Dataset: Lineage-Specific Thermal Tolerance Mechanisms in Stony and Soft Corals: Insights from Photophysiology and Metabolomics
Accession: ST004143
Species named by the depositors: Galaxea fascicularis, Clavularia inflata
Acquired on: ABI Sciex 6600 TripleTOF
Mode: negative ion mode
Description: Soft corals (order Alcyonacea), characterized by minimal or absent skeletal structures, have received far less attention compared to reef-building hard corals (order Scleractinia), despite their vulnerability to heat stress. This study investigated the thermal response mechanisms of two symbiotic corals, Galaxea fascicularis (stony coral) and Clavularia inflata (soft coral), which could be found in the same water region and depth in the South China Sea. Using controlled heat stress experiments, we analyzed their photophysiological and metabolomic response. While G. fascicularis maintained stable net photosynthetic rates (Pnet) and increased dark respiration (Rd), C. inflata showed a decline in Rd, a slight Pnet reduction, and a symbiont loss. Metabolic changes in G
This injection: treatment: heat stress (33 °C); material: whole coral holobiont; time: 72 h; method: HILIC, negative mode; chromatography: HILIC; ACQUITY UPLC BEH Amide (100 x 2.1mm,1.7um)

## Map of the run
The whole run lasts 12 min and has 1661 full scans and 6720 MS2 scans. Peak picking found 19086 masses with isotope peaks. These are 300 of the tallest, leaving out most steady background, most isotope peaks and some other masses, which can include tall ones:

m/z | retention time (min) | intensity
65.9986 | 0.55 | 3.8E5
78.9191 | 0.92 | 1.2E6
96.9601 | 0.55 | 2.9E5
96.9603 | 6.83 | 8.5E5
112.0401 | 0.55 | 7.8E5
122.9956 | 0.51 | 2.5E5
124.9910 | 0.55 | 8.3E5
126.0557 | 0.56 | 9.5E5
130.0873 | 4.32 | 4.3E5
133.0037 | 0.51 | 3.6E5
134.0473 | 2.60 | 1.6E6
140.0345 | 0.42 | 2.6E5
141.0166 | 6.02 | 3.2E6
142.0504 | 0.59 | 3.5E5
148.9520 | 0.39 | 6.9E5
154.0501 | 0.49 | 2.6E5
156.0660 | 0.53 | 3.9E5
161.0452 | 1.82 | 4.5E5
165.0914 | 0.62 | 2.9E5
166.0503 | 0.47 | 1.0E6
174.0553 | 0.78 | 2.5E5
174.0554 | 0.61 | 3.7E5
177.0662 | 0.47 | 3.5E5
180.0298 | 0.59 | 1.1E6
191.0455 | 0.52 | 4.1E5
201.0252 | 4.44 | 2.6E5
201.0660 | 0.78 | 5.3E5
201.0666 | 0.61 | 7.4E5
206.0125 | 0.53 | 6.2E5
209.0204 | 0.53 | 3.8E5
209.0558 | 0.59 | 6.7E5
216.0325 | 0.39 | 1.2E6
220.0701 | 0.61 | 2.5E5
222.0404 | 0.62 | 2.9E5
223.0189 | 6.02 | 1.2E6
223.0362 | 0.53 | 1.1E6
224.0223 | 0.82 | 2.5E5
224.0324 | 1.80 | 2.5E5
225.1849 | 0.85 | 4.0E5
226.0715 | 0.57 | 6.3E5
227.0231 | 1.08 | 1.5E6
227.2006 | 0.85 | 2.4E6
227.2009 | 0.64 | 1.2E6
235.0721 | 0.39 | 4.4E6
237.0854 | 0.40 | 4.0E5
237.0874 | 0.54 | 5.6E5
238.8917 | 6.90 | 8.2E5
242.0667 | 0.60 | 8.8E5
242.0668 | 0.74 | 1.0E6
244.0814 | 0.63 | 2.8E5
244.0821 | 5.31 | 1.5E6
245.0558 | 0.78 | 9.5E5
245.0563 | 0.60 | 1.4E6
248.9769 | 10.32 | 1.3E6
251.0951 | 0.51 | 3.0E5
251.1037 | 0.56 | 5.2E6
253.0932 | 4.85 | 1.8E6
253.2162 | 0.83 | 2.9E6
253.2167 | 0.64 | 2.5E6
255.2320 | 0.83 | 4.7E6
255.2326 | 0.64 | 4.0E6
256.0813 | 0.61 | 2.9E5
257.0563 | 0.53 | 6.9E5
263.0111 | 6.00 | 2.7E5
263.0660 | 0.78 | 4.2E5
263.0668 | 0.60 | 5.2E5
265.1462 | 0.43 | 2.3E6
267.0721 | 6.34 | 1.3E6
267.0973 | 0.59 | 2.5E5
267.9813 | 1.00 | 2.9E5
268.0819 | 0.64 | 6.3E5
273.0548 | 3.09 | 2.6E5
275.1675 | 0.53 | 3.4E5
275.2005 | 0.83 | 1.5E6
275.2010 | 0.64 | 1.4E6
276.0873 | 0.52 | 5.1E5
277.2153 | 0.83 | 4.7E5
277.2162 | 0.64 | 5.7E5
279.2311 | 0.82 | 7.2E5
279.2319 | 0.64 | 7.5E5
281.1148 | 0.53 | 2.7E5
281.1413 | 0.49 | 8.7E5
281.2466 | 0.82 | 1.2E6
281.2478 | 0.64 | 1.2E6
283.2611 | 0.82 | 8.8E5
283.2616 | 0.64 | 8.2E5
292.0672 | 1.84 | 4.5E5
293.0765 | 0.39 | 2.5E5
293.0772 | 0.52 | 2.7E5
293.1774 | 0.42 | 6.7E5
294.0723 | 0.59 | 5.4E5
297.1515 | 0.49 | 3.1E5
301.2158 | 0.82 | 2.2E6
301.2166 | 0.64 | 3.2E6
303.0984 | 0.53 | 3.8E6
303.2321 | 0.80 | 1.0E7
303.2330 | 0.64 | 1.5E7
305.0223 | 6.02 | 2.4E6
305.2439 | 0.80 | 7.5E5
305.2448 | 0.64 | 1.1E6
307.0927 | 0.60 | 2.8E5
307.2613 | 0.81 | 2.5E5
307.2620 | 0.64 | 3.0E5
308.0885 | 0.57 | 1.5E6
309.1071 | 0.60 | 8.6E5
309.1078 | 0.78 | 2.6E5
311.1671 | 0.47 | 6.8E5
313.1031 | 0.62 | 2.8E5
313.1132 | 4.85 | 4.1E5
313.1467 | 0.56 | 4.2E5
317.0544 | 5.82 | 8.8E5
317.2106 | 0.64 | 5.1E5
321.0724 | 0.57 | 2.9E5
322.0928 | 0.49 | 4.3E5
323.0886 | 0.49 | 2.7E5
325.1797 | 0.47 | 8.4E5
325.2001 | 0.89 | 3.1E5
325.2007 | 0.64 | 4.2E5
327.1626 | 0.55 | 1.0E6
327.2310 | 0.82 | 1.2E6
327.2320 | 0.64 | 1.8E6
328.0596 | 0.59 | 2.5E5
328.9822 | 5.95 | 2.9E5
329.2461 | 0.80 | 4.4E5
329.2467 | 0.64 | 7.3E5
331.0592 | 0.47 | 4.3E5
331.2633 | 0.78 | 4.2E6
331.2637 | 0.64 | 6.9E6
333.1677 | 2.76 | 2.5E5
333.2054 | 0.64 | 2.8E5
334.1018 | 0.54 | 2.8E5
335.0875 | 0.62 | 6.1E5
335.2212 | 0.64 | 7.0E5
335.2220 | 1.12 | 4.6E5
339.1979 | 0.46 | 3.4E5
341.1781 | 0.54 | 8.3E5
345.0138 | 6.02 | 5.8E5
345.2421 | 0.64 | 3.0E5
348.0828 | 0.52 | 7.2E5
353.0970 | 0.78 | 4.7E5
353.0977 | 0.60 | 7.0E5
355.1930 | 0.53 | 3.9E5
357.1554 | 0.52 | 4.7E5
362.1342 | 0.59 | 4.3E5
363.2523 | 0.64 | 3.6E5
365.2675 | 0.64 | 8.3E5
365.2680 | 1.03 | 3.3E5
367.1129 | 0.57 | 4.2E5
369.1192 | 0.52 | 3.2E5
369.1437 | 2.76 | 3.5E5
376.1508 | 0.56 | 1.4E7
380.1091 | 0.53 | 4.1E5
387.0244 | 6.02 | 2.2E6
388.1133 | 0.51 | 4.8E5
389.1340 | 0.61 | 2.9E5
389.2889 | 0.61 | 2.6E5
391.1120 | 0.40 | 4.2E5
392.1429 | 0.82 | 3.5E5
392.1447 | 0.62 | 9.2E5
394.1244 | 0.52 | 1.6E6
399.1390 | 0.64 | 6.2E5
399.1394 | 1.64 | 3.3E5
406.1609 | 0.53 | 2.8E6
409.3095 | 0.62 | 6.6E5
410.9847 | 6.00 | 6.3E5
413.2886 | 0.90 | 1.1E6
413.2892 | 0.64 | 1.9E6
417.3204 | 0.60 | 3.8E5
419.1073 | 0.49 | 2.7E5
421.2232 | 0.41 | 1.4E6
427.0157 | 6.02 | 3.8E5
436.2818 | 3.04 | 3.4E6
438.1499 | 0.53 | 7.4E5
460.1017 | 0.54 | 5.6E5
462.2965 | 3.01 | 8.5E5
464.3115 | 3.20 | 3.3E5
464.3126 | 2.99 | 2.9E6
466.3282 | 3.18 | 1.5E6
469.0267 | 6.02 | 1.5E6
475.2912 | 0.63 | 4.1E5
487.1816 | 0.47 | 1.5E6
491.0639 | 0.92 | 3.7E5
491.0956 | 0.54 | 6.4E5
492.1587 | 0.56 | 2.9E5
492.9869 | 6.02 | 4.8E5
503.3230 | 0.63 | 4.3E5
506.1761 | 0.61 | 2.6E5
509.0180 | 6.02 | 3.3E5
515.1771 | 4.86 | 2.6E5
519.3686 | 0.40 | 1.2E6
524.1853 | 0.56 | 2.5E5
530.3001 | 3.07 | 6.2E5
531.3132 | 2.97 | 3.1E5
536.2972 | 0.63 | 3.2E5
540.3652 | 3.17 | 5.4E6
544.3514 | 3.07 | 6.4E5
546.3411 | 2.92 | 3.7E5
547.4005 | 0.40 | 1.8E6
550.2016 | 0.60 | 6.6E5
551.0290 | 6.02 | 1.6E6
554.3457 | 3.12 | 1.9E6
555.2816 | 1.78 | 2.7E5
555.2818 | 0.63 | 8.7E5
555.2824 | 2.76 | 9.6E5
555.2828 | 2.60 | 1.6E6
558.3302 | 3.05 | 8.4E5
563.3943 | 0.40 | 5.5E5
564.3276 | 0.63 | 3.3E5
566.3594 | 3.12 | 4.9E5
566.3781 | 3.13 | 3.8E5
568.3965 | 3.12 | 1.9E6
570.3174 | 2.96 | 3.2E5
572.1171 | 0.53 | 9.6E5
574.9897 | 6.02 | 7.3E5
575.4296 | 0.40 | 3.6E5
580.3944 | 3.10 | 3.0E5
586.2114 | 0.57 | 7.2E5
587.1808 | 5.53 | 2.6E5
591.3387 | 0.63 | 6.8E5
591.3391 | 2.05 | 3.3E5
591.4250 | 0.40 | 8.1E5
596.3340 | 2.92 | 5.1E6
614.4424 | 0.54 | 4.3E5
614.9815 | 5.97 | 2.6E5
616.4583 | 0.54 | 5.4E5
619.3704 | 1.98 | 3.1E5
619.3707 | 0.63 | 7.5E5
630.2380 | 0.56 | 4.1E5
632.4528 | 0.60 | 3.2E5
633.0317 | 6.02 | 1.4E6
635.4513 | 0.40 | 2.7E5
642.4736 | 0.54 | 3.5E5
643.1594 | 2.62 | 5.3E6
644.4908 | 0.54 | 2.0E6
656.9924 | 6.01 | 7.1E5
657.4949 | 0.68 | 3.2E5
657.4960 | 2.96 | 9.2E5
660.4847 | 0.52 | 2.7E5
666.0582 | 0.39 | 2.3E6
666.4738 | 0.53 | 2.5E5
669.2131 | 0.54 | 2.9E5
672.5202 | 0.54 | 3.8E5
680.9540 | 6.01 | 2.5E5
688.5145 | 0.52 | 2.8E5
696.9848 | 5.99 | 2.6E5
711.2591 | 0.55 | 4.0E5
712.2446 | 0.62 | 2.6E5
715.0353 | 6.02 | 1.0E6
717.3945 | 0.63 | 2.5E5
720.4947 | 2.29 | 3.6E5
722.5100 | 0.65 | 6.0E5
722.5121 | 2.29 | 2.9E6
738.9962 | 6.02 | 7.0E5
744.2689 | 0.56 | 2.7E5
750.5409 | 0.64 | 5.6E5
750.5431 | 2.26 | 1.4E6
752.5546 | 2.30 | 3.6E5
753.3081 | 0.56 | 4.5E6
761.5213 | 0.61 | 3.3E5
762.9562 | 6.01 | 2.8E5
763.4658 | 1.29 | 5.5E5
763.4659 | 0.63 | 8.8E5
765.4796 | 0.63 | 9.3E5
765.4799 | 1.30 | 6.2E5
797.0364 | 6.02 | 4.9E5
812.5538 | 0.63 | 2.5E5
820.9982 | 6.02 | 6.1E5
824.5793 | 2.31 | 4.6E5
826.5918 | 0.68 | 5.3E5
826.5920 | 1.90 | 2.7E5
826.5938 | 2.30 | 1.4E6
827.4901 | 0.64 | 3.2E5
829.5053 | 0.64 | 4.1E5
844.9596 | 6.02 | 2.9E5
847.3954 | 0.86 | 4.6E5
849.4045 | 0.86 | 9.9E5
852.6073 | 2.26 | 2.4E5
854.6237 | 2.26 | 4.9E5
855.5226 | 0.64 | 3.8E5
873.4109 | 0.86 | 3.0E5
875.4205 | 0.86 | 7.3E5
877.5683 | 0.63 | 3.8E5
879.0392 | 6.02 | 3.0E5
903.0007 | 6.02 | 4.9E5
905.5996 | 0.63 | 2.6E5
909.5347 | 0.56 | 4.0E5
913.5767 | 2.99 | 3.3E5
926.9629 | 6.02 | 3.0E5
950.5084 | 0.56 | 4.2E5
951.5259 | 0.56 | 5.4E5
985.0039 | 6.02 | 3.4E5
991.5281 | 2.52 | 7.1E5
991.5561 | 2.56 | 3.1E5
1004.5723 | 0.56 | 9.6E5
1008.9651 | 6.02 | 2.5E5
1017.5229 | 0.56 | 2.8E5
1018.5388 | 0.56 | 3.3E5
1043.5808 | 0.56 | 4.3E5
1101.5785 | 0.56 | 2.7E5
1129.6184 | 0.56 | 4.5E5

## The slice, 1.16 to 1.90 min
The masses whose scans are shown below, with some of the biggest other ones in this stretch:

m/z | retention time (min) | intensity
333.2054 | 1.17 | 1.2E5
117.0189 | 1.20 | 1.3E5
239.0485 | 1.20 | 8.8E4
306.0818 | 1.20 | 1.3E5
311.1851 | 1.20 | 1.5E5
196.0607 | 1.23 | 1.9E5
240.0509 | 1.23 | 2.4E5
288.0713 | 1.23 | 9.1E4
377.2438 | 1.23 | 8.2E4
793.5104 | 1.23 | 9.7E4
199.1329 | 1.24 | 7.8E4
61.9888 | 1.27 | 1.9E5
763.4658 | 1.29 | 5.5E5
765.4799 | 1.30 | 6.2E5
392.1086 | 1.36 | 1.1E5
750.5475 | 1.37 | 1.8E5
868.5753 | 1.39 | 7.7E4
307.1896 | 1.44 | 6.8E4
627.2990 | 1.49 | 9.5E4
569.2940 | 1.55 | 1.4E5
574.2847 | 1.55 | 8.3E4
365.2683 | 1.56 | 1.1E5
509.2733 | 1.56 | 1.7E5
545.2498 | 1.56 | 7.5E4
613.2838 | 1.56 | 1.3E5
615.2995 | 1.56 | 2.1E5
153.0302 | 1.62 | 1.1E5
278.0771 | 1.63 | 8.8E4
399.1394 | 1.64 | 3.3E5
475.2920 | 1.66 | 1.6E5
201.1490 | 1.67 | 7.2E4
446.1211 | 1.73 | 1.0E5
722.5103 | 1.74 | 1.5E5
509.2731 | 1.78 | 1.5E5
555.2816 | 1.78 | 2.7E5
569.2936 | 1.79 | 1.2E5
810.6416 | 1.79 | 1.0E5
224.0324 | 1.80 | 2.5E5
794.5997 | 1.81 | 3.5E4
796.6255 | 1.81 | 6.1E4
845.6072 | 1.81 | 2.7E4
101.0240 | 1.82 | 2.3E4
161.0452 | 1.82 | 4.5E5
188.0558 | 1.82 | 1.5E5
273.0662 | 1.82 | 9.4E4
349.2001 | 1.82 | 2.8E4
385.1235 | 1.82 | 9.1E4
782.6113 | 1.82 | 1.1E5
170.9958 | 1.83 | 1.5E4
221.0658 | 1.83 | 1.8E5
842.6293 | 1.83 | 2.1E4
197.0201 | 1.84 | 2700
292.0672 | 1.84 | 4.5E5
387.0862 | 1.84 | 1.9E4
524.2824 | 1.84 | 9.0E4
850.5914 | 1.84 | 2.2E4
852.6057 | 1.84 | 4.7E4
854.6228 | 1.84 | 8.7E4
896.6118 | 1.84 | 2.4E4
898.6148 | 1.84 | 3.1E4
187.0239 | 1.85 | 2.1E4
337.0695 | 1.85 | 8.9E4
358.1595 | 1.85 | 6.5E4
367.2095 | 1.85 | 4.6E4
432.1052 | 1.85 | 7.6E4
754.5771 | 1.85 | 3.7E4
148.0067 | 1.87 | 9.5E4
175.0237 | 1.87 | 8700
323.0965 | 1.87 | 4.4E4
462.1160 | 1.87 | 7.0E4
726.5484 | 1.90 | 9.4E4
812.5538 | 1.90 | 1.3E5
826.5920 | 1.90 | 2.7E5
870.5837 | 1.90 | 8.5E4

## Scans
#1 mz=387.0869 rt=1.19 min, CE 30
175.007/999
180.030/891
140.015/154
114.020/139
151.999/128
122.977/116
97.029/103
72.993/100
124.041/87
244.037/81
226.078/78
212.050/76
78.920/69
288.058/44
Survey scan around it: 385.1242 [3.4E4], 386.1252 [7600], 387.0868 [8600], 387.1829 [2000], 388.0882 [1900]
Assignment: Ion formula probably C12H23N2O8S2-. Another ion of the same compound would help confirm this. Estimated probability 0.70.
Peaks:
  180.030: C8H6NO4-
  175.007: C6H7O4S-
  124.041: C6H6NO2-
  122.977: C2H3O4S-
  114.020: C4H4NO3-
  97.029: C5H5O2-
  72.993: C2HO3-

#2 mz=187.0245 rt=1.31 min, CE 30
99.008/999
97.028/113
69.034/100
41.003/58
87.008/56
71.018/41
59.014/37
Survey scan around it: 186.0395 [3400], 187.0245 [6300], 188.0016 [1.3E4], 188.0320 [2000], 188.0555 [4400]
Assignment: The ion is C7H7O6-. Estimated probability 1.00.
Peaks:
  99.008: C4H3O3- loss of C3H4O3
  97.028: C5H5O2- loss of C2H2O4
  87.008: C3H3O3- loss of C4H4O3
  69.034: C4H5O- loss of C3H2O5
  41.003: C2HO- loss of C5H6O5

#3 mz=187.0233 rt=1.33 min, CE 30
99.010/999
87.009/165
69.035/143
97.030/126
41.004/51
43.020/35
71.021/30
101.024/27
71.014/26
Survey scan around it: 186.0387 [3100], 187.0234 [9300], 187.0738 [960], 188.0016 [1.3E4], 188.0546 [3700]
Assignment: The ion is C7H7O6-. Estimated probability 1.00.
Peaks:
  99.010: C4H3O3- loss of C3H4O3
  97.030: C5H5O2- loss of C2H2O4
  87.009: C3H3O3- loss of C4H4O3
  69.035: C4H5O- loss of C3H2O5
  41.004: C2HO- loss of C5H6O5

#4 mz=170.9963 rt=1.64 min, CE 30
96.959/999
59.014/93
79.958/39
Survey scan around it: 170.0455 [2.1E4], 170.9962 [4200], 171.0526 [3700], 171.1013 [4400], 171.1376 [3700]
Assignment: Ion formula probably C3H7O6S-. Estimated probability 0.82. The spectrum may be mixed.
Peaks:
  96.959: HO4S- loss of C3H6O2
  59.014: C2H3O2- loss of CH4O4S

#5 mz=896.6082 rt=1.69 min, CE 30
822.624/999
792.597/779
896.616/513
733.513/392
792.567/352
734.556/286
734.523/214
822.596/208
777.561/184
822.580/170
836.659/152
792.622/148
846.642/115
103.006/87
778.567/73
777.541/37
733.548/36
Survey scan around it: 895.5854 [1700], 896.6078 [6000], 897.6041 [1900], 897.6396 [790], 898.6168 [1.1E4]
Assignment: The ion is C47H85F3NO11-. Estimated probability 0.93. Class: Sphingolipids. Another ion of the same compound would help confirm this.
Peaks:
  896.616: C47H85F3NO11- (precursor)
  792.622: C44H84F2NO8- loss of C3HFO3
  734.556: C41H75F3NO6- loss of C6H10O5

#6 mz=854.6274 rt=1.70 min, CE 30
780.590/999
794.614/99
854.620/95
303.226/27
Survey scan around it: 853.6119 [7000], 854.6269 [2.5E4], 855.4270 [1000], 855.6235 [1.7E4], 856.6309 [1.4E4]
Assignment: The ion is C48H89NO9P-. Estimated probability 0.94. Class: Glycerophospholipids.
Peaks:
  854.620: C48H89NO9P- (precursor)
  780.590: C45H83NO7P- loss of C3H6O2

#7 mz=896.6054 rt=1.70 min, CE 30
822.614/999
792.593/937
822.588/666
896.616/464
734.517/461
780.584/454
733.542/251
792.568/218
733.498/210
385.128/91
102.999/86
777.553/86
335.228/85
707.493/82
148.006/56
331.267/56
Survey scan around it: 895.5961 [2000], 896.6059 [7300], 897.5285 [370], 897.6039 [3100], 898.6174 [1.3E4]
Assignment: [M+CF3COO]- of HexCer 39:2;O3, C45H85NO9. Another ion of the same compound would help confirm this. Estimated probability 0.91.
Peaks:
  896.616: C47H85F3NO11- (precursor)
  102.999: C4HF2O-

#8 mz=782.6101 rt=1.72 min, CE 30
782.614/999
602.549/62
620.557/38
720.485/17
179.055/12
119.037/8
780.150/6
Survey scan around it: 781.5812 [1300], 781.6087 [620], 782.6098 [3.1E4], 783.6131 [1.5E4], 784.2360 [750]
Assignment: [M-H]- of HexCer 39:2;O3, C45H85NO9. Estimated probability 0.95.
Peaks:
  782.614: C45H84NO9- (precursor)
  620.557: C39H74NO4- loss of C6H10O5
  602.549: C39H72NO3- loss of C6H12O6
  179.055: C6H11O6-

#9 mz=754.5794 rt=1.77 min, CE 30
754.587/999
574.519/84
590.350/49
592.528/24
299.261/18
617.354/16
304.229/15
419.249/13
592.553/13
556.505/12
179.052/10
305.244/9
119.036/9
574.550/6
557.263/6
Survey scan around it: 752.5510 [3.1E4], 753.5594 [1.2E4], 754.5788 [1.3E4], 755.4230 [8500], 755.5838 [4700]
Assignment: Likely formula C43H81NO9 ([M-H]-, ion C43H80NO9-). Estimated probability 1.00.
Peaks:
  754.587: C43H80NO9- (precursor)
  592.553: C41H70NO-
  592.528: C37H70NO4- loss of C6H10O5
  574.519: C37H68NO3- loss of C6H12O6
  556.505: C37H66NO2- loss of C6H14O7
  304.229: C19H30NO2-
  299.261: C18H35O3-
  179.052: C13H7O-
  119.036: C4H7O4-

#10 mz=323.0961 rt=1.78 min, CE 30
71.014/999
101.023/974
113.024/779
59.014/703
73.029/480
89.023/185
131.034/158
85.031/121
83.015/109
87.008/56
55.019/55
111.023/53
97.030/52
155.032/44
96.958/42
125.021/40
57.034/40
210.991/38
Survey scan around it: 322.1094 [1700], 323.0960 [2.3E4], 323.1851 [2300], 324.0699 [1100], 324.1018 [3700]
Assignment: The ion is C12H19O10-. Possibly formed in the source. Estimated probability 0.95.
Peaks:
  131.034: C5H7O4- loss of C7H12O6
  113.024: C5H5O3-
  101.023: C4H5O3-
  97.030: C5H5O2-
  89.023: C3H5O3-
  87.008: C3H3O3-
  85.031: C4H5O2-
  83.015: C4H3O2-
  73.029: C3H5O2-
  71.014: C3H3O2-
  59.014: C2H3O2-
  55.019: C3H3O-

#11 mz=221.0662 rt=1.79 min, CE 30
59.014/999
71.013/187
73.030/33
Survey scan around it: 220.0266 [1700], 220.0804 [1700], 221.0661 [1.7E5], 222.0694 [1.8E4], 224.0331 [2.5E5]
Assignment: Ion formula probably C8H13O7-. Estimated probability 0.61.
Chance of each structure for C8H14O7 [M-H]-:
  CC(=O)OCC(O)C1OC(O)C(O)C1O: 0.10
  CC(=O)OCC1OC(O)C(O)C(O)C1O: 0.10
  [(2S,3R,5S,6R)-2,3,4,5,6-pentahydroxycyclohexyl] acetate, CC(=O)OC1C(O)C(O)C(O)C(O)C1O: 0.04
  CC(=O)OC1OC(C(O)CO)C(O)C1O: 0.03
  none of these: 0.73
Peaks:
  71.013: C3H3O2- loss of C5H10O5
  59.014: C2H3O2- loss of C6H10O5

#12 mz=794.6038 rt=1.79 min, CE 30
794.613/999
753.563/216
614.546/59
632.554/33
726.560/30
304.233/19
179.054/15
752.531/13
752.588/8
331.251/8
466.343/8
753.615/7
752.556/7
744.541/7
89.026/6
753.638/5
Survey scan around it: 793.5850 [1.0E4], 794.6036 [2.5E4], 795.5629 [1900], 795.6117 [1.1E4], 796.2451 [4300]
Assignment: Probably PC O-38:4, C46H86NO7P, as [M-H]-. Another ion of the same compound would help confirm this. Estimated probability 0.74.

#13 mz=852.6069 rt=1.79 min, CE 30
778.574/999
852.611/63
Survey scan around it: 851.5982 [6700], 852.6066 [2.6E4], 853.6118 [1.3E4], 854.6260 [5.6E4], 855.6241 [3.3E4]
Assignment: Ion formula probably C48H87NO9P-. Estimated probability 0.64.
Peaks:
  852.611: C48H87NO9P- (precursor)
  778.574: C45H81NO7P- loss of C3H6O2

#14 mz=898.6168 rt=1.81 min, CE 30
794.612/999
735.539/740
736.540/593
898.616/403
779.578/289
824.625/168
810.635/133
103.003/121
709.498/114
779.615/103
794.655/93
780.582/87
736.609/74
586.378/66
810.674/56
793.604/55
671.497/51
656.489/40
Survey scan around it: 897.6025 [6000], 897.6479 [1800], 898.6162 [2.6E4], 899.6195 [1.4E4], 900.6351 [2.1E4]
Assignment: Ion formula probably C49H89NO11P-. Another ion of the same compound would help confirm this.

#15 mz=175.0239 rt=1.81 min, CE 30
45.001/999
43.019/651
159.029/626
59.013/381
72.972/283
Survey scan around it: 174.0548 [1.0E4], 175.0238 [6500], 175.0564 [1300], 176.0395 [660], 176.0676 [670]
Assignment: Ion formula probably C6H7O6-.

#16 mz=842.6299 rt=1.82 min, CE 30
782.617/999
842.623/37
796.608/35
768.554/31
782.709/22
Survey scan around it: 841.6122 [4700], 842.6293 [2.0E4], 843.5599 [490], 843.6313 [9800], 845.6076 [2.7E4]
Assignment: Appears at about the same time as scan 8, and together they fit one molecule, C45H85NO9, as [M-H]- there and [M+CH3COO]- here. That would make the ion C47H88NO11-.
Peaks:
  782.617: C45H84NO9- loss of C2H4O2

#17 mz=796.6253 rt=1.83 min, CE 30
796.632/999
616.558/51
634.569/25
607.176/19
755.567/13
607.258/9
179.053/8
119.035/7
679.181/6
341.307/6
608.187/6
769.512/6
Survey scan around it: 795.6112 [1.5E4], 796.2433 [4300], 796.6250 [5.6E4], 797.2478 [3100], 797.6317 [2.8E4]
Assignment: Likely formula C46H87NO9 ([M-H]-, ion C46H86NO9-). Estimated probability 0.85. Class: Sphingolipids. A better scan would help confirm this.
Peaks:
  796.632: C46H86NO9- (precursor)
  341.307: C21H41O3-
  119.035: C4H7O4-

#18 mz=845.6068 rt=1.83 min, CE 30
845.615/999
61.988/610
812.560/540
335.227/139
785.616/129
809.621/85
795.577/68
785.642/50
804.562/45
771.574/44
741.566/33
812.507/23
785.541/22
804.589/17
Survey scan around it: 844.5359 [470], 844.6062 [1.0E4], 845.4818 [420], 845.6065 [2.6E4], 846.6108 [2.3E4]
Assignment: Comes out with scan 8, and together they fit one molecule, C45H85NO9, as [M-H]- there and [M+NO3]- here. Going by this scan only: Ion formula probably C46H87NO10P-. What was isolated is the M+1 isotope of that ion. Estimated probability 0.76.

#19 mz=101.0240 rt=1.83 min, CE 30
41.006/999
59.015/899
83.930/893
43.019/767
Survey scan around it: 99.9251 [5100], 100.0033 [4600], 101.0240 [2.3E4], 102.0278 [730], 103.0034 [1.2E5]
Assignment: Appears at about the same time as scan 10, whose fragments include this mass, so it may be a piece formed before the scan. From this scan alone: The ion is C4H5O3-.

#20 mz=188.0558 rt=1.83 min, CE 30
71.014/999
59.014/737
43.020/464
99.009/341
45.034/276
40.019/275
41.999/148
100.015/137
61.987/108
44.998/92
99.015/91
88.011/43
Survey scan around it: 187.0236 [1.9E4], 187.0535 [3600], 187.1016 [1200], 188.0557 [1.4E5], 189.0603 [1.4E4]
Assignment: The ion is C7H10NO5-. Estimated probability 0.99.
Peaks:
  99.009: C4H3O3- loss of C3H7NO2
  71.014: C3H3O2- loss of C4H7NO3
  59.014: C2H3O2- loss of C5H7NO3
  45.034: C2H5O- loss of C5H5NO4
  44.998: CHO2- loss of C6H9NO3
  43.020: C2H3O- loss of C5H7NO4
  41.999: CNO- loss of C6H10O4
  40.019: C2H2N- loss of C5H8O5

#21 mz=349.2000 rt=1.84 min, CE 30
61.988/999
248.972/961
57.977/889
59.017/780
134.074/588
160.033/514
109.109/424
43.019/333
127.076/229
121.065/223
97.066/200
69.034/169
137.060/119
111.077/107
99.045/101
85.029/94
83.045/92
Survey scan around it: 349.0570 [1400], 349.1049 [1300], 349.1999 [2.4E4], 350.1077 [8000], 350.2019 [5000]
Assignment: The ion is C20H29O5-. A better scan would help confirm this. Some main peaks are unassigned, so the spectrum may be mixed.

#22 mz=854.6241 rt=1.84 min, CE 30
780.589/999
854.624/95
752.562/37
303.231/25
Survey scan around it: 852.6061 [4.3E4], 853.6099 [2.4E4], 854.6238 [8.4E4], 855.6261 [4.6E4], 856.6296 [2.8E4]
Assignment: Comes out with scan 12, and together they fit one molecule, C46H86NO7P, as [M-H]- there and [M+CH3COO]- here. The ion is then C48H89NO9P-.
Peaks:
  854.624: C48H89NO9P- (precursor)
  780.589: C45H83NO7P- loss of C3H6O2

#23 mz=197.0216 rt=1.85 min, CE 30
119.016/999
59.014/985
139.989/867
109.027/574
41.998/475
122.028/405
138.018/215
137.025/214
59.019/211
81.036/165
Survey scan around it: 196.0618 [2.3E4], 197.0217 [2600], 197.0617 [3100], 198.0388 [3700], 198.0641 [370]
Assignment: Comes out with scan 11, and together they fit one molecule, C6H10O5, as [M+CH3COO]- there and [M+Cl]- here. So this ion is probably C6H10ClO5-.

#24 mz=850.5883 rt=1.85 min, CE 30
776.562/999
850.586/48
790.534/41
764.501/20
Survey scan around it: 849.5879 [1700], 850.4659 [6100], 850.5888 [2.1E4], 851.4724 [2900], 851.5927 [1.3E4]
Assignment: Probably PC O-38:6, C46H82NO7P, as [M+CH3COO]-. Estimated probability 0.88.
Peaks:
  790.534: C45H77NO8P- loss of C3H8O

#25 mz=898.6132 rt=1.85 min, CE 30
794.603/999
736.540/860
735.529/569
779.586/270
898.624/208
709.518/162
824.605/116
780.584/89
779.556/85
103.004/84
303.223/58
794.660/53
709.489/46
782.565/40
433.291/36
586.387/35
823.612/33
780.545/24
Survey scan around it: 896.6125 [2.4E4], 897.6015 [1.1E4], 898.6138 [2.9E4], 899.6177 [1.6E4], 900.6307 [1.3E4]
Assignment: Ion formula probably C49H89NO11P-. Another ion of the same compound would help confirm this. Estimated probability 0.77.
Peaks:
  898.624: C49H89NO11P- (precursor)
  794.660: C47H88NO8- loss of C2HO3P
  779.586: C42H84O10P- loss of C7H5NO
  103.004: C3H3O4-

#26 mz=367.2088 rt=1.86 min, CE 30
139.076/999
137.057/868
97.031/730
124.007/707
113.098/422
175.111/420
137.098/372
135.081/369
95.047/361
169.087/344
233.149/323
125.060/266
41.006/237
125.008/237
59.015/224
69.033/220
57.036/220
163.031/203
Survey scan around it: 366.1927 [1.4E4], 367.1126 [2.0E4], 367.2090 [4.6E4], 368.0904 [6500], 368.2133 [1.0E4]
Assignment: Ion formula probably C20H31O6-. A better scan would help confirm this. Estimated probability 0.78.
Peaks:
  175.111: C12H15O- loss of C8H16O5
  169.087: C9H13O3- loss of C11H18O3
  139.076: C8H11O2-
  137.098: C9H13O-
  135.081: C9H11O-
  125.060: C7H9O2-
  113.098: C7H13O-
  97.031: C5H5O2-
  69.033: C4H5O-
  59.015: C2H3O2-
  57.036: C3H5O-

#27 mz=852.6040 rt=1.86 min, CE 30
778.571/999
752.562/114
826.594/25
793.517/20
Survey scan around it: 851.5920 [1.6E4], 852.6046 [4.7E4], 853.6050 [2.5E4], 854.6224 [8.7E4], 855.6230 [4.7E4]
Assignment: A weak lead: PC O-38:6, C46H82NO7P, [M+CH3COO]-. What was isolated is the M+2 isotope of that ion. Estimated probability 0.59.

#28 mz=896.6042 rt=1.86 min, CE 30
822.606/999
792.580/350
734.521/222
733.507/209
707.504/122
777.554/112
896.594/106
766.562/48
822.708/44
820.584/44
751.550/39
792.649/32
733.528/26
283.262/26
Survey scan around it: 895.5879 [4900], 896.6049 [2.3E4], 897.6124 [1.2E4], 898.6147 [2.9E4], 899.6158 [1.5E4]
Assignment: The ion is C49H87NO11P-. Another ion of the same compound would help confirm this. Estimated probability 0.91.
Peaks:
  896.594: C49H87NO11P- (precursor)
  822.606: C47H85NO8P- loss of C2H2O3
  820.584: C47H83NO8P- loss of C2H4O3

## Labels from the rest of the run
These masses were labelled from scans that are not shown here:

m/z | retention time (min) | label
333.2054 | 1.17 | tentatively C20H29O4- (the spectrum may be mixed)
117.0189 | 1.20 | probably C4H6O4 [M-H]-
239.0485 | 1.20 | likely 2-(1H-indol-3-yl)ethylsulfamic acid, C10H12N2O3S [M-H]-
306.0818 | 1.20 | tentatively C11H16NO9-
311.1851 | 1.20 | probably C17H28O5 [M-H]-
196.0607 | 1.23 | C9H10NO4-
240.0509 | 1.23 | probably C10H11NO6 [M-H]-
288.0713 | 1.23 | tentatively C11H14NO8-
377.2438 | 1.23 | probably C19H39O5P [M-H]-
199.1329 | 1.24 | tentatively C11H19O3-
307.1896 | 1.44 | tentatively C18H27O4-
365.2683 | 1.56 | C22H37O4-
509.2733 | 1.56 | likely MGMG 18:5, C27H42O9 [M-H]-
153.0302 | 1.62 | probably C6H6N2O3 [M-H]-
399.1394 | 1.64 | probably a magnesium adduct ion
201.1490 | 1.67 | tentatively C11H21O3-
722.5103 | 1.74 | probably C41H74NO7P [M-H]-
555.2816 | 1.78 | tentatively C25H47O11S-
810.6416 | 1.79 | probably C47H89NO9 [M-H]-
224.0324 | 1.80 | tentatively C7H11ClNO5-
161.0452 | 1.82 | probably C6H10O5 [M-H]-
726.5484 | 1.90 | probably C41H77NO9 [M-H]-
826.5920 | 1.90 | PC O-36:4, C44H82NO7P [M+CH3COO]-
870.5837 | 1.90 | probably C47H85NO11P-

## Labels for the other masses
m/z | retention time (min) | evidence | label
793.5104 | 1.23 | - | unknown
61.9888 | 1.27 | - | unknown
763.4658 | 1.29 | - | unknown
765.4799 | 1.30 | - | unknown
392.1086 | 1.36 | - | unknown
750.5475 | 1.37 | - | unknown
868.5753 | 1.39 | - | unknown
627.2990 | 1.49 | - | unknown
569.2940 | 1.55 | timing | probably [M+CH3COO]- of the molecule that gives 509.2733 (likely MGMG 18:5)
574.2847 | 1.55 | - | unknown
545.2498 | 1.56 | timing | probably [M+Cl]- of the molecule that gives 509.2733 (likely MGMG 18:5)
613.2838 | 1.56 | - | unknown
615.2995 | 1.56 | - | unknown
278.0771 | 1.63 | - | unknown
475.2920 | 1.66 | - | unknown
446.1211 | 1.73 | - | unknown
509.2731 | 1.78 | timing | probably [M-H]- of the molecule that gives 555.2816 (tentatively C24H46O9S)
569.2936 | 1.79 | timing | probably [M+CH3COO]- of the molecule that gives 555.2816 (tentatively C24H46O9S)
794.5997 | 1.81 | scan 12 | likely PC O-38:4, C46H86NO7P [M-H]-
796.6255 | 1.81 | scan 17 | probably C46H87NO9 [M-H]-
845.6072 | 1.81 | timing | probably [M+NO3]- of the molecule that gives 782.6113 (HexCer 39:2;O3)
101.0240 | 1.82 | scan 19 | probably C4H5O3-
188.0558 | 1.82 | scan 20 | C7H10NO5-
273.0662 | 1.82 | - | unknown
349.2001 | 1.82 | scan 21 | probably C20H29O5- (the spectrum may be mixed)
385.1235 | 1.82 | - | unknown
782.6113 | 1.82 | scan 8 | HexCer 39:2;O3, C45H85NO9 [M-H]-
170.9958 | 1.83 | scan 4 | tentatively C3H7O6S- (the spectrum may be mixed)
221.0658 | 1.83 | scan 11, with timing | probably [M+CH3COO]- of the molecule that gives 161.0452 (C6H10O5)
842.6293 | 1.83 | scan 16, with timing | probably [M+CH3COO]- of the molecule that gives 782.6113 (HexCer 39:2;O3)
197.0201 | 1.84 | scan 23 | tentatively C6H10ClO5- (the spectrum may be mixed)
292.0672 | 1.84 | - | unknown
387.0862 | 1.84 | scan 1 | tentatively C12H23N2O8S2-
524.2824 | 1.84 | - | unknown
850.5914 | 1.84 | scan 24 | likely PC O-38:6, C46H82NO7P [M+CH3COO]-
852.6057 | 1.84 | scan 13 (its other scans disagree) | tentatively C48H87NO9P-
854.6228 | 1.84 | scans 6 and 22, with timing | probably [M+CH3COO]- of the molecule that gives 794.5997 (likely PC O-38:4)
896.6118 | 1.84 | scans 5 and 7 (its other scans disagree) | likely HexCer 39:2;O3, C45H85NO9 [M+CF3COO]-
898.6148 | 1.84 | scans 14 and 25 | tentatively C49H89NO11P-
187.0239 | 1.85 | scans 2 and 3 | C7H7O6-
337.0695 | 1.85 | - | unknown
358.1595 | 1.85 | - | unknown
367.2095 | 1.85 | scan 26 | tentatively C20H31O6-
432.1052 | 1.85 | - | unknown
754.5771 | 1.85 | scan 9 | probably C43H81NO9 [M-H]-
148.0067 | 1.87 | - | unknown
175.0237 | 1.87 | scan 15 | tentatively C6H7O6-
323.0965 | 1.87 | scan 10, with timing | probably [2M-H]- of the molecule that gives 161.0452 (C6H10O5)
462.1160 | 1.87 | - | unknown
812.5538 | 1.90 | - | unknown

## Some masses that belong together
- At 1.56 min, 3 masses probably come from one molecule, likely MGMG 18:5 (C27H42O9): 509.2733 [M-H]-, 569.2940 [M+CH3COO]- and 545.2498 [M+Cl]-.
- At 1.78 min, 3 masses probably come from one molecule, C24H46O9S: 555.2816 [M+HCOO]-, 509.2731 [M-H]- and 569.2936 [M+CH3COO]-.
- At 1.81 min, 2 masses probably come from one molecule, likely PC O-38:4 (C46H86NO7P): 794.5997 [M-H]- and 854.6228 [M+CH3COO]-.
- At 1.82 min, 3 masses probably come from one molecule, HexCer 39:2;O3 (C45H85NO9): 782.6113 [M-H]-, 842.6293 [M+CH3COO]- and 845.6072 [M+NO3]-.
- At 1.82 min, 3 masses probably come from one molecule, C6H10O5: 161.0452 [M-H]-, 221.0658 [M+CH3COO]- and 323.0965 [2M-H]-.